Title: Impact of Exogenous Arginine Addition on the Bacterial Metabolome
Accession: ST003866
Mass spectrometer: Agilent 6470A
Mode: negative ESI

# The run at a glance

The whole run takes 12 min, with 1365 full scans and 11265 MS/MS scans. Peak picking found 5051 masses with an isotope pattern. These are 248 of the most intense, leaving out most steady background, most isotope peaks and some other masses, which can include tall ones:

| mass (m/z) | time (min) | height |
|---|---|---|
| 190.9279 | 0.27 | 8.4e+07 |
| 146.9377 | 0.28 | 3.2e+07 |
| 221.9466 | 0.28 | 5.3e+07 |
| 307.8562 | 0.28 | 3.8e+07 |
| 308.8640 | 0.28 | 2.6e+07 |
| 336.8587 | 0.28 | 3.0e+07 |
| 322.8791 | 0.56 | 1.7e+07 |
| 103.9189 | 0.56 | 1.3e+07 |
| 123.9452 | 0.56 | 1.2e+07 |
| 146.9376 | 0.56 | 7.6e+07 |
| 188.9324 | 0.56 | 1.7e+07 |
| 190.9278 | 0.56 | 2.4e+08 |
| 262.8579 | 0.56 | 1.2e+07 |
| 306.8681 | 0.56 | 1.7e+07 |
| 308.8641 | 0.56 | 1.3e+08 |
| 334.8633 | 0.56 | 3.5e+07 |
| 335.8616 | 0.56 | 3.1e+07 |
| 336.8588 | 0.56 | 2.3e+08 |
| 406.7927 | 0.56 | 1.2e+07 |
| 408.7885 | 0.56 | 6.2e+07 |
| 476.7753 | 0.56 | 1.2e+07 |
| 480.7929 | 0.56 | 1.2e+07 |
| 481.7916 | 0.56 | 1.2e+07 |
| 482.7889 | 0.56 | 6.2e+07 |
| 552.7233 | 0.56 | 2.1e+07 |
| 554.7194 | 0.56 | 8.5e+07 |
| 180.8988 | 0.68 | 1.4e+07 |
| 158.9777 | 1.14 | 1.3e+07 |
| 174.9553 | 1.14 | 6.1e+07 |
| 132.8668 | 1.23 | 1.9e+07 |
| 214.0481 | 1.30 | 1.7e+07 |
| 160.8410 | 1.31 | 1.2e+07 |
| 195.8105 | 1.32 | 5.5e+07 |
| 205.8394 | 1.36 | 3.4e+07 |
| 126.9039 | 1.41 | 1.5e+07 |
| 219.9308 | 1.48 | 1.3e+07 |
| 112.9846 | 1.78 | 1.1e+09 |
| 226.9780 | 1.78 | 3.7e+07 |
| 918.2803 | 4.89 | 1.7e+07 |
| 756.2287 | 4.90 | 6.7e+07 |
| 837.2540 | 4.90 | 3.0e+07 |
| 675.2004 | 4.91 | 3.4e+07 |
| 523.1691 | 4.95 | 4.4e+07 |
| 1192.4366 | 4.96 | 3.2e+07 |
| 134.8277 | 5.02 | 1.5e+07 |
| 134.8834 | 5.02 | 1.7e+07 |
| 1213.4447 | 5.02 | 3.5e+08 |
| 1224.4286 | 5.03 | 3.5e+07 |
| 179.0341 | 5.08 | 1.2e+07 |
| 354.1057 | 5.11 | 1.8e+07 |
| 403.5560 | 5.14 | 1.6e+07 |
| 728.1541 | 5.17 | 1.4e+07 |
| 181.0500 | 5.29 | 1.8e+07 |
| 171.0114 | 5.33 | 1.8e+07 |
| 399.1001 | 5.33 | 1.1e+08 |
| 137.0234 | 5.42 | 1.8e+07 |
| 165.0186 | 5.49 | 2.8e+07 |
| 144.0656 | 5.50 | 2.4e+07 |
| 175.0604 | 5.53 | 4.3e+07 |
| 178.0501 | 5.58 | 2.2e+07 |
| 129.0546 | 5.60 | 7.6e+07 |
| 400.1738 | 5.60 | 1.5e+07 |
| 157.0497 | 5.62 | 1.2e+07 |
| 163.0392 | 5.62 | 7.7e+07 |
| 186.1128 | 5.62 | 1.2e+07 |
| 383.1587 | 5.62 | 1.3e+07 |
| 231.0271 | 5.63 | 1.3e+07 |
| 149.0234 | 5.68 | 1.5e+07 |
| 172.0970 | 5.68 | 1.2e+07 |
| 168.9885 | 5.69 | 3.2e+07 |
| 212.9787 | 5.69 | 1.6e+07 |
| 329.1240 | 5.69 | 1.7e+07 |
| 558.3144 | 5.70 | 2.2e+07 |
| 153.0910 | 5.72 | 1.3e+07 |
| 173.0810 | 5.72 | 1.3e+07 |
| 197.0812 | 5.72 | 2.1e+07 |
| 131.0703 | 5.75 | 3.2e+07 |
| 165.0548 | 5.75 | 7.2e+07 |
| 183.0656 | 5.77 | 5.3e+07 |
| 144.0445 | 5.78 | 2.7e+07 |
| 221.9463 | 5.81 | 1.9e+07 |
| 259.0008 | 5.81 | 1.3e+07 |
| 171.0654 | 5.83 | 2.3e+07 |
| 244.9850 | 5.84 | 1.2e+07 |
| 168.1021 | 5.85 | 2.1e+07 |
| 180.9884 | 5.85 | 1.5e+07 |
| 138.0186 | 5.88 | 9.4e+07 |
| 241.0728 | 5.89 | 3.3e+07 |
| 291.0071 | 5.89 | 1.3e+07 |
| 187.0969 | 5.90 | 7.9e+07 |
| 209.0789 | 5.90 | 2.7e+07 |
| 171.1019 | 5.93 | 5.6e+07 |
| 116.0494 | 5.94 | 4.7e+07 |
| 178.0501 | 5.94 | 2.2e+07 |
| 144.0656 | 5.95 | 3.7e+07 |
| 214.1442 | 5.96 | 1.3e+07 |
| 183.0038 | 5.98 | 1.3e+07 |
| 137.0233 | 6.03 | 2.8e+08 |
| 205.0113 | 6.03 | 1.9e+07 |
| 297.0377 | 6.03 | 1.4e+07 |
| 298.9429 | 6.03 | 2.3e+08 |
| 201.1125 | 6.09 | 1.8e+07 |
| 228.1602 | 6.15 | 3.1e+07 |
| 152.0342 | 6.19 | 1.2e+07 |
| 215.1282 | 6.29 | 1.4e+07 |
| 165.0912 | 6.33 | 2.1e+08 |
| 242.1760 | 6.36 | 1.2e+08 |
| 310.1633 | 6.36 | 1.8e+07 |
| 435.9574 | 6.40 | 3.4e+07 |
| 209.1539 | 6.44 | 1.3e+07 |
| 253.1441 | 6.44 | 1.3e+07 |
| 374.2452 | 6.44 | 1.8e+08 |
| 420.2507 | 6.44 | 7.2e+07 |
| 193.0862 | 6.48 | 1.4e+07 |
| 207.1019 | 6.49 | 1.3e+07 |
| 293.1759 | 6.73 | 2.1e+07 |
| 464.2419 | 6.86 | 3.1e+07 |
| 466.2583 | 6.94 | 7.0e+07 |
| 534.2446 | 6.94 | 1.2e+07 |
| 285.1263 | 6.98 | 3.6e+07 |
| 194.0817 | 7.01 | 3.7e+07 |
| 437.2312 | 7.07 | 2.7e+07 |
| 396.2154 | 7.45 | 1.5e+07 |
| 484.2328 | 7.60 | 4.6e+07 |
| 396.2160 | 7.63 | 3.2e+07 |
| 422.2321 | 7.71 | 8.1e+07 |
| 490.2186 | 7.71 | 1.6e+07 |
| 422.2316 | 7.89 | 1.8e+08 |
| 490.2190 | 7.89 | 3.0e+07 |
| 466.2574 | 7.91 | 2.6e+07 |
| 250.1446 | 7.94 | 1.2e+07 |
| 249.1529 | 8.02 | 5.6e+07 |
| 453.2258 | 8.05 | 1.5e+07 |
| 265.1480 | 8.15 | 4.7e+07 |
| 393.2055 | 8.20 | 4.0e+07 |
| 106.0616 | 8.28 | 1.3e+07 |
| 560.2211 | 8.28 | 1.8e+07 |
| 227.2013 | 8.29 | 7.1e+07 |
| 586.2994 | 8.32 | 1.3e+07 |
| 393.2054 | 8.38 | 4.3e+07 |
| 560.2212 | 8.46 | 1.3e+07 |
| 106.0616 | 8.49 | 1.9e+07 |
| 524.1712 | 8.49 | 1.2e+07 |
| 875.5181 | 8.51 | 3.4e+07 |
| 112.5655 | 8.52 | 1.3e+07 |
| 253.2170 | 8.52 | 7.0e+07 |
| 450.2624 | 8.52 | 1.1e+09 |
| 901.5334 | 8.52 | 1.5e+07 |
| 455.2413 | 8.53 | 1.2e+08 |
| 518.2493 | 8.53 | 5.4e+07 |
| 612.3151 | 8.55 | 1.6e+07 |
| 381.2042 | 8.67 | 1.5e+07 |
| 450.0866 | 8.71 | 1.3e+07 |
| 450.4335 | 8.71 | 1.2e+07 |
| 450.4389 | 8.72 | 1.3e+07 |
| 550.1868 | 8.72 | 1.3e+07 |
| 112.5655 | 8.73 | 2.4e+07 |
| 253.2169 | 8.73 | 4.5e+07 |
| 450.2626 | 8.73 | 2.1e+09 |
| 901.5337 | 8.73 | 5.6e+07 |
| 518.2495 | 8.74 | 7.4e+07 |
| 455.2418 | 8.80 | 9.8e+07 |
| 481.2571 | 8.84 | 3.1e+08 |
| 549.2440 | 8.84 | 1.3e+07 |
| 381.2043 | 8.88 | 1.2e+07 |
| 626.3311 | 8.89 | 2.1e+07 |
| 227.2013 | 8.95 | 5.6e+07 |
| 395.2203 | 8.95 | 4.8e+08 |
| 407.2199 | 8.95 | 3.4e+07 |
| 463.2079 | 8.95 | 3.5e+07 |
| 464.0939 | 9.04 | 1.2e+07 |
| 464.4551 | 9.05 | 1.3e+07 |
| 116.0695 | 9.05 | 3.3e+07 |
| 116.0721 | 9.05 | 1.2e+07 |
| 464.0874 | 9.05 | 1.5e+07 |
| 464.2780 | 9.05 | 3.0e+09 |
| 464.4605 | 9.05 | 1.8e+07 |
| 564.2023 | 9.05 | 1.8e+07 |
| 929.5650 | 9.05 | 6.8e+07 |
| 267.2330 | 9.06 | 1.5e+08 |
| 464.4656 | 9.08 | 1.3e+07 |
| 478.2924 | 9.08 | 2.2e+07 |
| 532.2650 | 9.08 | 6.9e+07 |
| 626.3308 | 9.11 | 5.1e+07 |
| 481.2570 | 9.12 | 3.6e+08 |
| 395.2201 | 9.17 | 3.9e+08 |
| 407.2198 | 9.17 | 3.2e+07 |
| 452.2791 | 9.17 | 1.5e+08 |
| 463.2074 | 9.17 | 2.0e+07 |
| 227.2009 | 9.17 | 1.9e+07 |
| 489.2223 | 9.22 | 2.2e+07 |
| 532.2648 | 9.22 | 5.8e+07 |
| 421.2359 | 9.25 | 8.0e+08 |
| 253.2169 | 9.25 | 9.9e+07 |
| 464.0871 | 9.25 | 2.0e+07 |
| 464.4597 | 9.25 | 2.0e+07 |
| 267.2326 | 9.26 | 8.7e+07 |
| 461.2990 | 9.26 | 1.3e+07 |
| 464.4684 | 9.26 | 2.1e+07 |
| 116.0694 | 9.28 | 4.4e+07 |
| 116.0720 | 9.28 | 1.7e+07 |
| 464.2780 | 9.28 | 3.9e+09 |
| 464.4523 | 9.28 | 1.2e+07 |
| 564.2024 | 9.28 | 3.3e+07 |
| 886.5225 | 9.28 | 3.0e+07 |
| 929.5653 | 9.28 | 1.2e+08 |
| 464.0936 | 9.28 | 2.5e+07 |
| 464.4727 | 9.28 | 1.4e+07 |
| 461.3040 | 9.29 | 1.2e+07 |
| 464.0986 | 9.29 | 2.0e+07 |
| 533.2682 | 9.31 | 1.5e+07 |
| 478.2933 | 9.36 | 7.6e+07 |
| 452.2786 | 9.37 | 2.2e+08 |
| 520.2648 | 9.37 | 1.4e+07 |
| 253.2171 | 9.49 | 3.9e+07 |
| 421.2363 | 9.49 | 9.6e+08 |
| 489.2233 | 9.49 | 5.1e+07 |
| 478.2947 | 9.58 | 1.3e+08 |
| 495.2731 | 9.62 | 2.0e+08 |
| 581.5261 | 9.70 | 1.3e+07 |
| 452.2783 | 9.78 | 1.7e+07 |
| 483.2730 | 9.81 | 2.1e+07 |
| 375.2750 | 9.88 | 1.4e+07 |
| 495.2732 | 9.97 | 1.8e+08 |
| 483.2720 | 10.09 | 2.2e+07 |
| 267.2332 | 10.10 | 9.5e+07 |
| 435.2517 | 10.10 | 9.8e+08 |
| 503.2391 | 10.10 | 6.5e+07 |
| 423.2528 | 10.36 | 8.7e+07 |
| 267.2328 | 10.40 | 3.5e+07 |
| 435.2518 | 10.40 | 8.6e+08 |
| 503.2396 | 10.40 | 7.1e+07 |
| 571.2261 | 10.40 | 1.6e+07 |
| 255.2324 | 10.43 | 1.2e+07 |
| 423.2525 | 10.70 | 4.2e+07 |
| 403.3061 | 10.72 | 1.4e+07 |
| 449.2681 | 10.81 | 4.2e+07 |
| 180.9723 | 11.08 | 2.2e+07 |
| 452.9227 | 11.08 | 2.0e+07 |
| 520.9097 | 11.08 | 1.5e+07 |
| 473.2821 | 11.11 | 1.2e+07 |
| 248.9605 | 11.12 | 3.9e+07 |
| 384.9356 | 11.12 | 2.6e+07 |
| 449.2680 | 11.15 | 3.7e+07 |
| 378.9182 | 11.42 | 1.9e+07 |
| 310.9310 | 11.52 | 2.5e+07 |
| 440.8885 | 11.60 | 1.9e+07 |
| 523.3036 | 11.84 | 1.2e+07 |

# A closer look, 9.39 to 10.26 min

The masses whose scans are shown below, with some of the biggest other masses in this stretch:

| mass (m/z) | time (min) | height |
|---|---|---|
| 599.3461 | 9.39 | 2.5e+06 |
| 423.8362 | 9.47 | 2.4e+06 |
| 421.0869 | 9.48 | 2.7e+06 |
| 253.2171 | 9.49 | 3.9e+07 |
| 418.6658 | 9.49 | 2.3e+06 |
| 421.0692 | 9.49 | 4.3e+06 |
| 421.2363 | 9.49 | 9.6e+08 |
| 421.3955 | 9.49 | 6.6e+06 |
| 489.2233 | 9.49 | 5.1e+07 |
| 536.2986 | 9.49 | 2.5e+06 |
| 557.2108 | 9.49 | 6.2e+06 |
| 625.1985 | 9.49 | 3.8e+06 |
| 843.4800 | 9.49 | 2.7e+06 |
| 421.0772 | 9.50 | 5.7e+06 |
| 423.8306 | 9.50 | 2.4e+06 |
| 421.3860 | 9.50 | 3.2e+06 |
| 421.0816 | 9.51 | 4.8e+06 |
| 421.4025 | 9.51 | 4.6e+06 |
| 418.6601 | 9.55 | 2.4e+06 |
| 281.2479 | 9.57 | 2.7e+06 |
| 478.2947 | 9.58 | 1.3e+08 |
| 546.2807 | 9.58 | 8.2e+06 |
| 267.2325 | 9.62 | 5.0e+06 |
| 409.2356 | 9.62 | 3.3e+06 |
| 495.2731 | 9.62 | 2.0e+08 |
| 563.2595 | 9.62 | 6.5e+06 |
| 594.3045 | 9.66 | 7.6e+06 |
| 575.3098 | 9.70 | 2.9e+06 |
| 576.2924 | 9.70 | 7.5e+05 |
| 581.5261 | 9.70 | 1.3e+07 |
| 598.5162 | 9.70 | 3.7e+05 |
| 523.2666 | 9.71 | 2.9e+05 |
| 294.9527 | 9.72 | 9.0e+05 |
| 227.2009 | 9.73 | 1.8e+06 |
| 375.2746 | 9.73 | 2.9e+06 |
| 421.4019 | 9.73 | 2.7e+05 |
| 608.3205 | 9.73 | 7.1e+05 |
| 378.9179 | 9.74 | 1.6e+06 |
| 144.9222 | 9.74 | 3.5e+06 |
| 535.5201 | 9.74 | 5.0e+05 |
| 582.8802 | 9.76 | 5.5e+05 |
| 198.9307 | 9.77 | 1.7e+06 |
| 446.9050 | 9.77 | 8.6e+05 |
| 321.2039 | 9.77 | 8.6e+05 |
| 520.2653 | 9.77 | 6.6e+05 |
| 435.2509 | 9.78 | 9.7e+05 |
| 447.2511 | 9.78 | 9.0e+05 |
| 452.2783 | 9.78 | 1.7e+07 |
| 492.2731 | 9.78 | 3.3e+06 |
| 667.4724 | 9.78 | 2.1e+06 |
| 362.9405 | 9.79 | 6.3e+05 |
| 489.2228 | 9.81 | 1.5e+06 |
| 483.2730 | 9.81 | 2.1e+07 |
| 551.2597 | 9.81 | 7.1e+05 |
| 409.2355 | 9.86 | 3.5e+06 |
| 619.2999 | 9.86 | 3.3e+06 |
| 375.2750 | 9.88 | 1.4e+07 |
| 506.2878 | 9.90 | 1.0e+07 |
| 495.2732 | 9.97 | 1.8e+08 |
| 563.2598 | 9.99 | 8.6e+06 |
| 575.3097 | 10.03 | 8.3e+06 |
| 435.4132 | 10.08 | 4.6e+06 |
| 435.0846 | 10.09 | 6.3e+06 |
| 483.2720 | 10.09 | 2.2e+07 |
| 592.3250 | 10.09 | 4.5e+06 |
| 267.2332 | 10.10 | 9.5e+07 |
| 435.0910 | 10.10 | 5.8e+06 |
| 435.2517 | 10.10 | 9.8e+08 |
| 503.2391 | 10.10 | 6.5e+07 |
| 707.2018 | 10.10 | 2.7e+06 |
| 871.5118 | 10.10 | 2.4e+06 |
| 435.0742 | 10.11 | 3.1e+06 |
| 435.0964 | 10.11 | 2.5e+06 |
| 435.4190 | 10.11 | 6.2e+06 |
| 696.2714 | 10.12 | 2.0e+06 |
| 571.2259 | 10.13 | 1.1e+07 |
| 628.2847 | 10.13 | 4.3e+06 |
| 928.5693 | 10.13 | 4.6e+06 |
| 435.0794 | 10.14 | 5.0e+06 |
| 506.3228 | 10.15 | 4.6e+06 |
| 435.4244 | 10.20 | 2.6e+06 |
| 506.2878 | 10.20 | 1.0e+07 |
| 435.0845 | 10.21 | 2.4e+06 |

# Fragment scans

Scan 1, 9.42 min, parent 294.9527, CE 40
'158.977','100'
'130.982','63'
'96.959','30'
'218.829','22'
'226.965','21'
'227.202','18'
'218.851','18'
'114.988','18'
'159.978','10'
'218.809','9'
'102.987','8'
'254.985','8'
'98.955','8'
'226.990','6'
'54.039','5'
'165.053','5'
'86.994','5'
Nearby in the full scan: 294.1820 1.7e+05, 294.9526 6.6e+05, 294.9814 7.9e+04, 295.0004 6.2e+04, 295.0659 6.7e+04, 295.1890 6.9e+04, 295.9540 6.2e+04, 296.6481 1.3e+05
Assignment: Reads as inorganic or metal-containing ion. Estimated probability 0.80.

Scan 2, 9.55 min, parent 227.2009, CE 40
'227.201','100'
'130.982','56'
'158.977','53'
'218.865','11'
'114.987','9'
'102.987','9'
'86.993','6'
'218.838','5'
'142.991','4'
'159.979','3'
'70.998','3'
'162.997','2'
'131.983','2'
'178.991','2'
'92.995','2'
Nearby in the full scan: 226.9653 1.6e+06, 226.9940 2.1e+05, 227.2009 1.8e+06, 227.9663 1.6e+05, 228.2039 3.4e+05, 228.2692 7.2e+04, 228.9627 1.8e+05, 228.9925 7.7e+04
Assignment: Ion formula C14H27O2-; adduct and structure open. Possibly formed in the source. Much of the strong signal is not assigned to this ion.

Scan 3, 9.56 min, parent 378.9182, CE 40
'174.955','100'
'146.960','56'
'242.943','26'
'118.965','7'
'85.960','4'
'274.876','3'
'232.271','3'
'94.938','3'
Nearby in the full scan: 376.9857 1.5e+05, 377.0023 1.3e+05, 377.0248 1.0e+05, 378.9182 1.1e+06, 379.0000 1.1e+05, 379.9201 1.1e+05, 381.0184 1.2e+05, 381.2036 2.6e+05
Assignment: Reads as inorganic or metal-containing ion. Estimated probability 0.80.

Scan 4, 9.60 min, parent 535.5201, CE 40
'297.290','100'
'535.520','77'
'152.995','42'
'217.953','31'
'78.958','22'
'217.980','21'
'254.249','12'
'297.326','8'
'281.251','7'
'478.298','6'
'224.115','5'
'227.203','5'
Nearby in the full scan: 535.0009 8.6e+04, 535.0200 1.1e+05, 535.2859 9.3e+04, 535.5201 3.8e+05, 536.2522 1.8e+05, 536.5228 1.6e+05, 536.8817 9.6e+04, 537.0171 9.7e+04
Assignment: Likely formula C34H68N2O2 ([M-H]-, ion C34H67N2O2-). The spectrum may be mixed.

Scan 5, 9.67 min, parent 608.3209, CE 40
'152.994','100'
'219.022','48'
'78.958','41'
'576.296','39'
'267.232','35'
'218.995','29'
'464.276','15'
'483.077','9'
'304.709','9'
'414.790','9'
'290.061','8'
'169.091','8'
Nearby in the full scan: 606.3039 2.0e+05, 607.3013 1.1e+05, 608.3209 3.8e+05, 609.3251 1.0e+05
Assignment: Tentative composition C28H51NO11P-. Estimated probability 0.74.
Peak assignments: 576.296 = C27H47NO10P-; 464.276 = C22H43NO7P-; 267.232 = C17H31O2-; 152.994 = C3H6O5P-; 78.958 = O3P-

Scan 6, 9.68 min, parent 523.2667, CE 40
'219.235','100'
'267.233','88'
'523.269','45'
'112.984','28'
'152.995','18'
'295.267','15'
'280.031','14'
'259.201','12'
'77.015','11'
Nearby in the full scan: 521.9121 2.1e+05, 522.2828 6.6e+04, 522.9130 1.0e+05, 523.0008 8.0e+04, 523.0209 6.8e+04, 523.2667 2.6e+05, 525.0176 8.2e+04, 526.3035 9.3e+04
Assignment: Ion formula C24H44O10P-; adduct and structure open. This scan alone may not settle the call.

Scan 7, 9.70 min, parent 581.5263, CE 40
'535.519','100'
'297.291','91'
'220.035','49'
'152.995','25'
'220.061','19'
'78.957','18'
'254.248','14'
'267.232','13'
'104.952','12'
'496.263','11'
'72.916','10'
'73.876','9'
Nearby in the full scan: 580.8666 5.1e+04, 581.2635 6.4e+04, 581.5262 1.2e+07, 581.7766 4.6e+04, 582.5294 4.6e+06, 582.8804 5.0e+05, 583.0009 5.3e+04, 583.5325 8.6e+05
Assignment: Appears at about the same time as scan 4, and the two masses fit one molecule, C34H68N2O2, as [M-H]- there and [M+HCOO]- here. That would make the ion C35H69N2O4-.
Peak assignments: 535.519 = C34H67N2O2-; 297.291 = C18H37N2O-; 267.232 = C17H31O2-; 254.248 = C16H32NO-

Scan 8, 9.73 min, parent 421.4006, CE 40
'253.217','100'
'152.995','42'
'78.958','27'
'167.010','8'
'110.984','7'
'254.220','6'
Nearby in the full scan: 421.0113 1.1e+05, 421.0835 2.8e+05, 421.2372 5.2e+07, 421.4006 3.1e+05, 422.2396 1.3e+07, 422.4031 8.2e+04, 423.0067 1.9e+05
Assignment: Likely formula C28H54O2 ([M-H]-, ion C28H53O2-). Estimated probability 0.72. Class: Fatty Acyls. This scan alone may not settle the call. The spectrum may be mixed.
Peak assignments: 253.217 = C16H29O2-
Chance of each structure for C28H54O2 [M-H]-: 26% dodecyl hexadec-11-enoate, CCCCC=CCCCCCCCCCC(=O)OCCCCCCCCCCCC; 74% other

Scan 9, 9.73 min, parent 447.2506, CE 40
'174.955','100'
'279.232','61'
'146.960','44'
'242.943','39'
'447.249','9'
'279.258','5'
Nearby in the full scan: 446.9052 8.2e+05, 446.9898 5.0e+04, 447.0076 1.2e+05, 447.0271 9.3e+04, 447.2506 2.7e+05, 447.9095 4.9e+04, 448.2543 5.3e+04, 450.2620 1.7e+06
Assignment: Likely formula C22H41O7P ([M-H]-, ion C22H40O7P-). Much of the strong signal is not assigned to this ion. The spectrum may be mixed.

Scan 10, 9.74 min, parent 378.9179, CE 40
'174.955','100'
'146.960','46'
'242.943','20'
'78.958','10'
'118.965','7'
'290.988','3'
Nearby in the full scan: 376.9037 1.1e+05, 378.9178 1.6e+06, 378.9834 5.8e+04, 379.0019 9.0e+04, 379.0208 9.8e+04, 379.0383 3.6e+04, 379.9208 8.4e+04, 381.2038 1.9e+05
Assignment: Reads as inorganic or metal-containing ion. Estimated probability 0.80.

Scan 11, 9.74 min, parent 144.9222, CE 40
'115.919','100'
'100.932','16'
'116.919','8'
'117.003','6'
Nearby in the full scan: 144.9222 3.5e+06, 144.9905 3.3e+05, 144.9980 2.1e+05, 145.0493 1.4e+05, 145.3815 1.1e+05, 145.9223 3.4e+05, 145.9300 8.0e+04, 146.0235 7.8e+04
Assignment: Reads as inorganic or metal-containing ion. This scan alone may not settle the call. Estimated probability 0.73.

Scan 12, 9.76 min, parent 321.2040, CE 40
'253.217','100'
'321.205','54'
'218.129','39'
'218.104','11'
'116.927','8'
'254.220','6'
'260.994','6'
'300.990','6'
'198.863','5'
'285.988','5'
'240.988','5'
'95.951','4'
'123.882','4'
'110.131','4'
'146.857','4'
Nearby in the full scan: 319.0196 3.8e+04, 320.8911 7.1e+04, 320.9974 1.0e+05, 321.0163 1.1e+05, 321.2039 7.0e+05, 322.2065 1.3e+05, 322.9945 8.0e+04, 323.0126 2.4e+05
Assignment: Tentative composition C19H29O4-. This scan alone may not settle the call. Estimated probability 0.72.

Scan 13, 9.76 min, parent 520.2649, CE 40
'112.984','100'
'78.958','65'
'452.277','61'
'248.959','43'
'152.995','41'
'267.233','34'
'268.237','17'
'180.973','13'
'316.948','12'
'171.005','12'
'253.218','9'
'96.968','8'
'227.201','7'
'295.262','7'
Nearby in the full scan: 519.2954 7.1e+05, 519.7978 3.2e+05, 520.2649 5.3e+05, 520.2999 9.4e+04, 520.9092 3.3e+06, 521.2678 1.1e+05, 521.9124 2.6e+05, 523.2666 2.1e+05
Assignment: A weak lead: LPE 16:0, C21H44NO7P, [M-H+HCOONa]-. Another ion of the same compound would help confirm this. Estimated probability 0.60. The spectrum may be mixed.
Peak assignments: 267.233 = C17H31O2-; 253.218 = C16H29O2-; 227.201 = C14H27O2-; 112.984 = C2H2NaO4-; 96.968 = H2O4P-; 78.958 = O3P-

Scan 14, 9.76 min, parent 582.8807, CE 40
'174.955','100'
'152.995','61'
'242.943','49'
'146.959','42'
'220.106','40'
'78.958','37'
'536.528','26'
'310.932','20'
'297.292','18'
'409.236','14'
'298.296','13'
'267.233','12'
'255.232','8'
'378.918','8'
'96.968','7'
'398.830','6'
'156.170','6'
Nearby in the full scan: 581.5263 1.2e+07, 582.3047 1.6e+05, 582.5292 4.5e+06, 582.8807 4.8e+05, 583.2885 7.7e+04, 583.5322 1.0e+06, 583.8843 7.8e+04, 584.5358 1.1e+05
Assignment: Reads as inorganic or metal-containing ion. Estimated probability 0.80. The spectrum may be mixed.

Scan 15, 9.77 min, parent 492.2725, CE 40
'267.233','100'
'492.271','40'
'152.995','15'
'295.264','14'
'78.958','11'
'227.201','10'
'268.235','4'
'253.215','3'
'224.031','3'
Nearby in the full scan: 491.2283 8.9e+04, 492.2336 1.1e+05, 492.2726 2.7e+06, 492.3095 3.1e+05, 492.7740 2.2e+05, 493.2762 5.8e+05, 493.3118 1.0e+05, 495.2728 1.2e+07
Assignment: Tentatively CCCCCCC=CCCCCCCCC(=O)OCC(O)COP(=O)(O)OCCNC(C)=O or a related isomer (C23H44NO8P, [M-H]-). Estimated probability 0.51.
Peak assignments: 492.271 = C23H43NO8P- (precursor); 295.264 = C19H35O2-; 267.233 = C17H31O2-; 227.201 = C14H27O2-; 152.995 = C3H6O5P-; 78.958 = O3P-

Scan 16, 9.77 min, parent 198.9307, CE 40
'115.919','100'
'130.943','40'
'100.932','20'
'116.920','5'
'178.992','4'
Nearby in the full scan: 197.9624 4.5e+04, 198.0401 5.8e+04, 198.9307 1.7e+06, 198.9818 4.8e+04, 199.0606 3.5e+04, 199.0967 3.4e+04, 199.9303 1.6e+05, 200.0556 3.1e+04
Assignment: Reads as inorganic or metal-containing ion. Estimated probability 0.80.

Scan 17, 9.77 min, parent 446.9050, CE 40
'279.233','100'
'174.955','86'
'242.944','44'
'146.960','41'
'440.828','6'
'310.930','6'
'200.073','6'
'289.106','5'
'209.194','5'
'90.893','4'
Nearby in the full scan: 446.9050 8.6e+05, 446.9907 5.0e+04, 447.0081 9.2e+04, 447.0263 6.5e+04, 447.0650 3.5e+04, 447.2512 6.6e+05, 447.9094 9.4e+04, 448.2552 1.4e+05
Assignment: Reads as inorganic or metal-containing ion. Estimated probability 0.80. The spectrum may be mixed.

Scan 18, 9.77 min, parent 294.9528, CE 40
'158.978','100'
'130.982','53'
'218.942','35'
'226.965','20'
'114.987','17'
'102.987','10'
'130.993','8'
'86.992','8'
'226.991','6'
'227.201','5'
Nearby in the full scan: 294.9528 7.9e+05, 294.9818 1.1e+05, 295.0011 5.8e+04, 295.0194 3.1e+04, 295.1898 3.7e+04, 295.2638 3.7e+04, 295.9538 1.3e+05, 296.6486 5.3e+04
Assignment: Reads as inorganic or metal-containing ion. Estimated probability 0.80.

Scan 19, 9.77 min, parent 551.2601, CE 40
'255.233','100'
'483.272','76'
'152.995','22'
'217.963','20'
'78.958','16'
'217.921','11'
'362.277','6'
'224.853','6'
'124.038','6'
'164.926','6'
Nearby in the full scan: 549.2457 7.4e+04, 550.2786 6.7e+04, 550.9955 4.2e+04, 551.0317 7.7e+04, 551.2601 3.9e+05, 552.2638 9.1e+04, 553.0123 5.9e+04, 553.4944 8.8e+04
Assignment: Likely formula C22H45O9P ([M-H+HCOONa]-, ion C23H45NaO11P-). Another ion of the same compound would help confirm this. Estimated probability 0.72.
Peak assignments: 255.233 = C16H31O2-; 78.958 = O3P-

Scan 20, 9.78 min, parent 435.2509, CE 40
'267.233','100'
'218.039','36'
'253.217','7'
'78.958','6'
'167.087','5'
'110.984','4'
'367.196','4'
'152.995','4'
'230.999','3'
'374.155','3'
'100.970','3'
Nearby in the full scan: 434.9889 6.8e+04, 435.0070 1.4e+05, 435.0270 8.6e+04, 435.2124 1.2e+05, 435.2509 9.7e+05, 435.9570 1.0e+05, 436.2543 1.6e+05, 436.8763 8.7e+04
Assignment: Likely the lipid LPA 18:1 (C21H41O7P, [M-H]-). This scan alone may not settle the call. Estimated probability 0.88.
Peak assignments: 267.233 = C17H31O2-; 253.217 = C16H29O2-; 167.087 = C13H11-; 110.984 = CH4O4P-; 78.958 = O3P-

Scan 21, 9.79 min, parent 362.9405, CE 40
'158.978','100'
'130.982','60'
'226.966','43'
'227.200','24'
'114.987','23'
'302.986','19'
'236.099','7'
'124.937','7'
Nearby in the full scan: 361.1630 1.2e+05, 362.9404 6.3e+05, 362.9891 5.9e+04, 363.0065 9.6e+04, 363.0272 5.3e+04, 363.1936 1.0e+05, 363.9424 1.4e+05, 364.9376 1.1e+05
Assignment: Reads as inorganic or metal-containing ion. Estimated probability 0.80.

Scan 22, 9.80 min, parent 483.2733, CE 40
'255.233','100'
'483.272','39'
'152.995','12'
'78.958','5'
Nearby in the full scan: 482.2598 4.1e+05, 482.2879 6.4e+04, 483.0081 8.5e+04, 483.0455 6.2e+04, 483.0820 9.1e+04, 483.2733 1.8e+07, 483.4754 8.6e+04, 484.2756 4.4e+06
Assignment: Elutes with scan 19, and together they fit one molecule, C22H45O9P, as [M-H+HCOONa]- there and [M-H]- here. Level 3: LPG 16:0 | C22H45O9P | [M-H]-. The spectrum gives chain length, not branching or attachment site.
Peak assignments: 483.272 = C22H44O9P- (precursor); 255.233 = C16H31O2-; 152.995 = C3H6O5P-; 78.958 = O3P-

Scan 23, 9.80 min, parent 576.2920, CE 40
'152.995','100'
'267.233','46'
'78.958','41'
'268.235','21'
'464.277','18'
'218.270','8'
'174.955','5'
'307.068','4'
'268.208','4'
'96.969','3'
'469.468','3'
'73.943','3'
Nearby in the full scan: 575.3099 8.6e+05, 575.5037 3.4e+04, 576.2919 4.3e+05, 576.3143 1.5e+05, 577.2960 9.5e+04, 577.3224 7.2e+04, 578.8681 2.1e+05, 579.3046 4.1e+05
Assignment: Tentative composition C27H47NO10P-. Estimated probability 0.64. Class: Glycerophospholipids.
Peak assignments: 464.277 = C22H43NO7P-; 267.233 = C17H31O2-; 152.995 = C3H6O5P-; 78.958 = O3P-

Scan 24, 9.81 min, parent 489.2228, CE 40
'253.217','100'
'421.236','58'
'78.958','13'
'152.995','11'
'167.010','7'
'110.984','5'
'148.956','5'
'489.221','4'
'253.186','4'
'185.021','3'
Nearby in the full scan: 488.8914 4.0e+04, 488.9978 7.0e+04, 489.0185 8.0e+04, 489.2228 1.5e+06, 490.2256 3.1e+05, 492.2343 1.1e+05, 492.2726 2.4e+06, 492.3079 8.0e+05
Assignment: Likely formula C20H39O7P ([M-H+HCOONa]-, ion C21H39NaO9P-). Estimated probability 0.83. Class: Glycerophospholipids. Another ion of the same compound would help confirm this.
Peak assignments: 489.221 = C21H39NaO9P- (precursor); 421.236 = C20H38O7P-; 253.217 = C16H29O2-; 78.958 = O3P-

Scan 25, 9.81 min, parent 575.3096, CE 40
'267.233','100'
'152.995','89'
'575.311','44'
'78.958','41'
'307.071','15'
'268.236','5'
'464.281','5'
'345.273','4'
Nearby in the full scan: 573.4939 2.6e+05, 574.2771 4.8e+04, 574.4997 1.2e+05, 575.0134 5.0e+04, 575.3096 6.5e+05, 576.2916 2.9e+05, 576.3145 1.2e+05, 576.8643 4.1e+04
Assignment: Tentative composition C27H48N2O9P-. Estimated probability 0.75.
Peak assignments: 575.311 = C27H48N2O9P- (precursor); 267.233 = C17H31O2-; 78.958 = O3P-

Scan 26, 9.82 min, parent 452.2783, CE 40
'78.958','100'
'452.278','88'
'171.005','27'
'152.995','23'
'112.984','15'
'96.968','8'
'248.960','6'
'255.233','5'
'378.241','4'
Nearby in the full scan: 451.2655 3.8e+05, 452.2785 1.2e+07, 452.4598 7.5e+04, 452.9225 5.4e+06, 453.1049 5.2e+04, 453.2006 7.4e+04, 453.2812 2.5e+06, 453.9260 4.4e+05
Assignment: Appears at about the same time as scan 13, and together they fit one molecule, C21H44NO7P, as [M-H+HCOONa]- there and [M-H]- here. Likely GPNAE 16:0, CCCCCCCCCCCCCCCC(=O)NCCOP(=O)(O)OCC(O)CO or a close isomer (C21H44NO7P, [M-H]-). Estimated probability 0.78.
Peak assignments: 452.278 = C21H43NO7P- (precursor); 378.241 = C18H37NO5P-; 255.233 = C16H31O2-; 171.005 = C3H8O6P-; 152.995 = C3H6O5P-; 96.968 = H2O4P-; 78.958 = O3P-

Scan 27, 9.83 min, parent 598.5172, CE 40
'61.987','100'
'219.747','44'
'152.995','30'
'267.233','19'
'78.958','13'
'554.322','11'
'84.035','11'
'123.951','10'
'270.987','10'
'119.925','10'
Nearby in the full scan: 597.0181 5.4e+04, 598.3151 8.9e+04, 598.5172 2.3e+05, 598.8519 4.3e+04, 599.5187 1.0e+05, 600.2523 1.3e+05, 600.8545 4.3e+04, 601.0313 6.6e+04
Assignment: This mass peaks at the same time as that of scan 4, and the two masses fit one molecule, C34H68N2O2, as [M-H]- there and [M+NO3]- here. From this scan alone: Reads as inorganic or metal-containing ion. Estimated probability 0.80.

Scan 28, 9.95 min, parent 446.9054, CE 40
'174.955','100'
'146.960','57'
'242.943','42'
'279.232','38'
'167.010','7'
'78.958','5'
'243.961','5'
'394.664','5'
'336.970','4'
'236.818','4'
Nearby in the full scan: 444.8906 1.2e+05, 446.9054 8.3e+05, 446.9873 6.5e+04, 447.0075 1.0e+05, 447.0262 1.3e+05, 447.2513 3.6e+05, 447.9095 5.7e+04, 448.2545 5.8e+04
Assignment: Reads as inorganic or metal-containing ion. This scan alone may not settle the call. Estimated probability 0.78.

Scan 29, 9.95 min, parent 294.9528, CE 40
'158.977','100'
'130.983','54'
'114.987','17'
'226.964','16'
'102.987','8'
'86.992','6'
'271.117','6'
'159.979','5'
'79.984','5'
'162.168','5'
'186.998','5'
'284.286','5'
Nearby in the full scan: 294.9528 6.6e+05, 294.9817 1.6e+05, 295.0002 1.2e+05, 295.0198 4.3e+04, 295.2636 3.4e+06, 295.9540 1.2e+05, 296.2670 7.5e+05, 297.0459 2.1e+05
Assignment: Reads as inorganic or metal-containing ion. Estimated probability 0.80. The spectrum may be mixed.

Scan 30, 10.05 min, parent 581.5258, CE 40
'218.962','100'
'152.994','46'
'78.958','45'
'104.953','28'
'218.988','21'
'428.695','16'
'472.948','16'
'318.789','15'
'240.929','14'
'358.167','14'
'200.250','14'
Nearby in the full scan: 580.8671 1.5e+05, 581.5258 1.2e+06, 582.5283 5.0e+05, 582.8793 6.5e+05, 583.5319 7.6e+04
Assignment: This mass peaks at the same time as that of scan 4, and together they fit one molecule, C34H68N2O2, as [M-H]- there and [M+HCOO]- here. From this scan alone: Reads as inorganic or metal-containing ion. Estimated probability 0.65.

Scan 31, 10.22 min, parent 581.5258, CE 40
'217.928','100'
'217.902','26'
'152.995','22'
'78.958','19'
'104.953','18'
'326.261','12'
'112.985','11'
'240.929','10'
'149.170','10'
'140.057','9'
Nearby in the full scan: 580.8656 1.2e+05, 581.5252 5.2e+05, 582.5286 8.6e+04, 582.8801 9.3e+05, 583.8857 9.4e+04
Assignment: This mass peaks at the same time as that of scan 4, and together they fit one molecule, C34H68N2O2, as [M-H]- there and [M+HCOO]- here. Without that clue: Reads as inorganic or metal-containing ion. This scan alone may not settle the call. Estimated probability 0.78.

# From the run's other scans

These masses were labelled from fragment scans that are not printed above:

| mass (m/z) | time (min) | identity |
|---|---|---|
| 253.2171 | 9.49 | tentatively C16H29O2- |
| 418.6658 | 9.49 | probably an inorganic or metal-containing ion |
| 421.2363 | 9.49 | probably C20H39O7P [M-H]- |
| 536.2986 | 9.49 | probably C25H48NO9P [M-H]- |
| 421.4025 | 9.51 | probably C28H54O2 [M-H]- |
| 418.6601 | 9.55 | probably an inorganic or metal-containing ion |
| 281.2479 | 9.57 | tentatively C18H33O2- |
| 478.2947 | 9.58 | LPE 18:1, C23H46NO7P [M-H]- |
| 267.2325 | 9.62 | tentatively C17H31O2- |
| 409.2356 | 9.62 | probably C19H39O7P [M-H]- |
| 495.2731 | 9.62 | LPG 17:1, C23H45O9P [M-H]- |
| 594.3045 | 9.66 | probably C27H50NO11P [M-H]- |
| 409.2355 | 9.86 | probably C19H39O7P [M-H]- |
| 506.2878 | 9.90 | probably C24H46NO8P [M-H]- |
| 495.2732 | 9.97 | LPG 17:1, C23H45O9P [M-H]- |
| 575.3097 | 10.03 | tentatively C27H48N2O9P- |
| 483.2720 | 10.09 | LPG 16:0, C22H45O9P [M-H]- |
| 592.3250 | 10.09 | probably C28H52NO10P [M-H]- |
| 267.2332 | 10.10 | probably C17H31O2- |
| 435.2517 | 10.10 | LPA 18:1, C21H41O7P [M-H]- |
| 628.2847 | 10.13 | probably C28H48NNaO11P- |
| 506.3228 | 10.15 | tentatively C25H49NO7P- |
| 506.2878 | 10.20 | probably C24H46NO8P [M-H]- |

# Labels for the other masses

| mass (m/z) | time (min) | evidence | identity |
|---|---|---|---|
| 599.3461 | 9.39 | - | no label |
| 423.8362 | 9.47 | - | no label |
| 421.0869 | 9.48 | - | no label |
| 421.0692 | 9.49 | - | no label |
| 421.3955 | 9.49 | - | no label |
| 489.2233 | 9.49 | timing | probably [M-H+HCOONa]- of the molecule that gives 421.2363 (C20H39O7P) |
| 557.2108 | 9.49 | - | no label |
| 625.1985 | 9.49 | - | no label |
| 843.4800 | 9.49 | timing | probably [2M-H]- of the molecule that gives 421.2363 (C20H39O7P) |
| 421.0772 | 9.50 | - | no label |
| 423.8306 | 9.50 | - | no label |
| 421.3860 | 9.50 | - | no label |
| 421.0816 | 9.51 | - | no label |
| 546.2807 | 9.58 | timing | probably [M-H+HCOONa]- of the molecule that gives 478.2947 (LPE 18:1) |
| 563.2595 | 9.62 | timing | probably [M-H+HCOONa]- of the molecule that gives 495.2731 (LPG 17:1) |
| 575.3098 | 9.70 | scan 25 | tentatively C27H48N2O9P- |
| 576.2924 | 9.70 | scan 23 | tentatively C27H47NO10P- |
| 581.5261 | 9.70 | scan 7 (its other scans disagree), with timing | probably [M+HCOO]- of the molecule that gives 535.5201 (C34H68N2O2) |
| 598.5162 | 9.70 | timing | probably [M+NO3]- of the molecule that gives 535.5201 (C34H68N2O2) |
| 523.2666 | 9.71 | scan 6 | probably C24H44O10P- |
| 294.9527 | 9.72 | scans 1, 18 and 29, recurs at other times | probably an inorganic or metal-containing ion (perhaps background, or a peak's tail) |
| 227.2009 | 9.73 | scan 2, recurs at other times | probably C14H27O2- (the spectrum may be mixed) (perhaps background, or a peak's tail) |
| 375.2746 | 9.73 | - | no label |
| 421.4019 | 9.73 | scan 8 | probably C28H54O2 [M-H]- (the spectrum may be mixed) |
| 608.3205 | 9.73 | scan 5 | tentatively C28H51NO11P- |
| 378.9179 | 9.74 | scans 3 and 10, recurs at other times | probably an inorganic or metal-containing ion (perhaps background, or a peak's tail) |
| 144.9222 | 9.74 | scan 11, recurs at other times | probably an inorganic or metal-containing ion (perhaps background, or a peak's tail) |
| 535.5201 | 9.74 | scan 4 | probably C34H68N2O2 [M-H]- (the spectrum may be mixed) |
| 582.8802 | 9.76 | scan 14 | probably an inorganic or metal-containing ion |
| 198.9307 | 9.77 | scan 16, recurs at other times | probably an inorganic or metal-containing ion (perhaps background, or a peak's tail) |
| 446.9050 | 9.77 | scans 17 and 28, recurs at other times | probably an inorganic or metal-containing ion (perhaps background, or a peak's tail) |
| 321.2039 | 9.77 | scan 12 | tentatively C19H29O4- |
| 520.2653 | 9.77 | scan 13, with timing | probably [M-H+HCOONa]- of the molecule that gives 452.2783 (likely GPNAE 16:0 or an isomer) |
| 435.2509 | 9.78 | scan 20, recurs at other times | likely LPA 18:1, C21H41O7P [M-H]- (perhaps background, or a peak's tail) |
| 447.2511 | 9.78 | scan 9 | probably C22H41O7P [M-H]- (the spectrum may be mixed) |
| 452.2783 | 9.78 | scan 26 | likely GPNAE 16:0 or an isomer, C21H44NO7P [M-H]- |
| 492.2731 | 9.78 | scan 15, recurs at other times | tentatively CCCCCCC=CCCCCCCCC(=O)OCC(O)COP(=O)(O)OCCNC(C)=O or an isomer, C23H44NO8P [M-H]- (perhaps background, or a peak's tail) |
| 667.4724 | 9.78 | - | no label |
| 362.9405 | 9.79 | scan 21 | probably an inorganic or metal-containing ion |
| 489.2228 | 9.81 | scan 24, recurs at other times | probably C20H39O7P [M-H+HCOONa]- (perhaps background, or a peak's tail) |
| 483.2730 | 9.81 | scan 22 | LPG 16:0, C22H45O9P [M-H]- |
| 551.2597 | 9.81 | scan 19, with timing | probably [M-H+HCOONa]- of the molecule that gives 483.2730 (LPG 16:0) |
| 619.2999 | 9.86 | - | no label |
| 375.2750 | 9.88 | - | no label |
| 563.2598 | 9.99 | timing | probably [M-H+HCOONa]- of the molecule that gives 495.2732 (LPG 17:1) |
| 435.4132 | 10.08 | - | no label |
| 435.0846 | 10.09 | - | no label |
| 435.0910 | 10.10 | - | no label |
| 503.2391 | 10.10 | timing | probably [M-H+HCOONa]- of the molecule that gives 435.2517 (LPA 18:1) |
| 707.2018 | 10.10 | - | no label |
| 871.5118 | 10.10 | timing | probably [2M-H]- of the molecule that gives 435.2517 (LPA 18:1) |
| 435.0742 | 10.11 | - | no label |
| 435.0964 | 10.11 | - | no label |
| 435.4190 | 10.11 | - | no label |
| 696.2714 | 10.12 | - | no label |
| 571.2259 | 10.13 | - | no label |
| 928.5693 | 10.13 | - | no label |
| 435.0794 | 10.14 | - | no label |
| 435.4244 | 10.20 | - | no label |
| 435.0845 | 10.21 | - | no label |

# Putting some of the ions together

- At 9.49 min, 3 masses probably come from one molecule, C20H39O7P: 421.2363 [M-H]-, 489.2233 [M-H+HCOONa]- and 843.4800 [2M-H]-.
- At 9.58 min, 2 masses probably come from one molecule, LPE 18:1 (C23H46NO7P): 478.2947 [M-H]- and 546.2807 [M-H+HCOONa]-.
- At 9.62 min, 2 masses probably come from one molecule, LPG 17:1 (C23H45O9P): 495.2731 [M-H]- and 563.2595 [M-H+HCOONa]-.
- At 9.74 min, 3 masses probably come from one molecule, C34H68N2O2: 535.5201 [M-H]-, 581.5261 [M+HCOO]- and 598.5162 [M+NO3]-.
- At 9.78 min, 2 masses probably come from one molecule, likely GPNAE 16:0 or an isomer (C21H44NO7P): 452.2783 [M-H]- and 520.2653 [M-H+HCOONa]-.
- At 9.81 min, 2 masses probably come from one molecule, LPG 16:0 (C22H45O9P): 483.2730 [M-H]- and 551.2597 [M-H+HCOONa]-.
- At 9.97 min, 2 masses probably come from one molecule, LPG 17:1 (C23H45O9P): 495.2732 [M-H]- and 563.2598 [M-H+HCOONa]-.
- At 10.10 min, 3 masses probably come from one molecule, LPA 18:1 (C21H41O7P): 435.2517 [M-H]-, 503.2391 [M-H+HCOONa]- and 871.5118 [2M-H]-.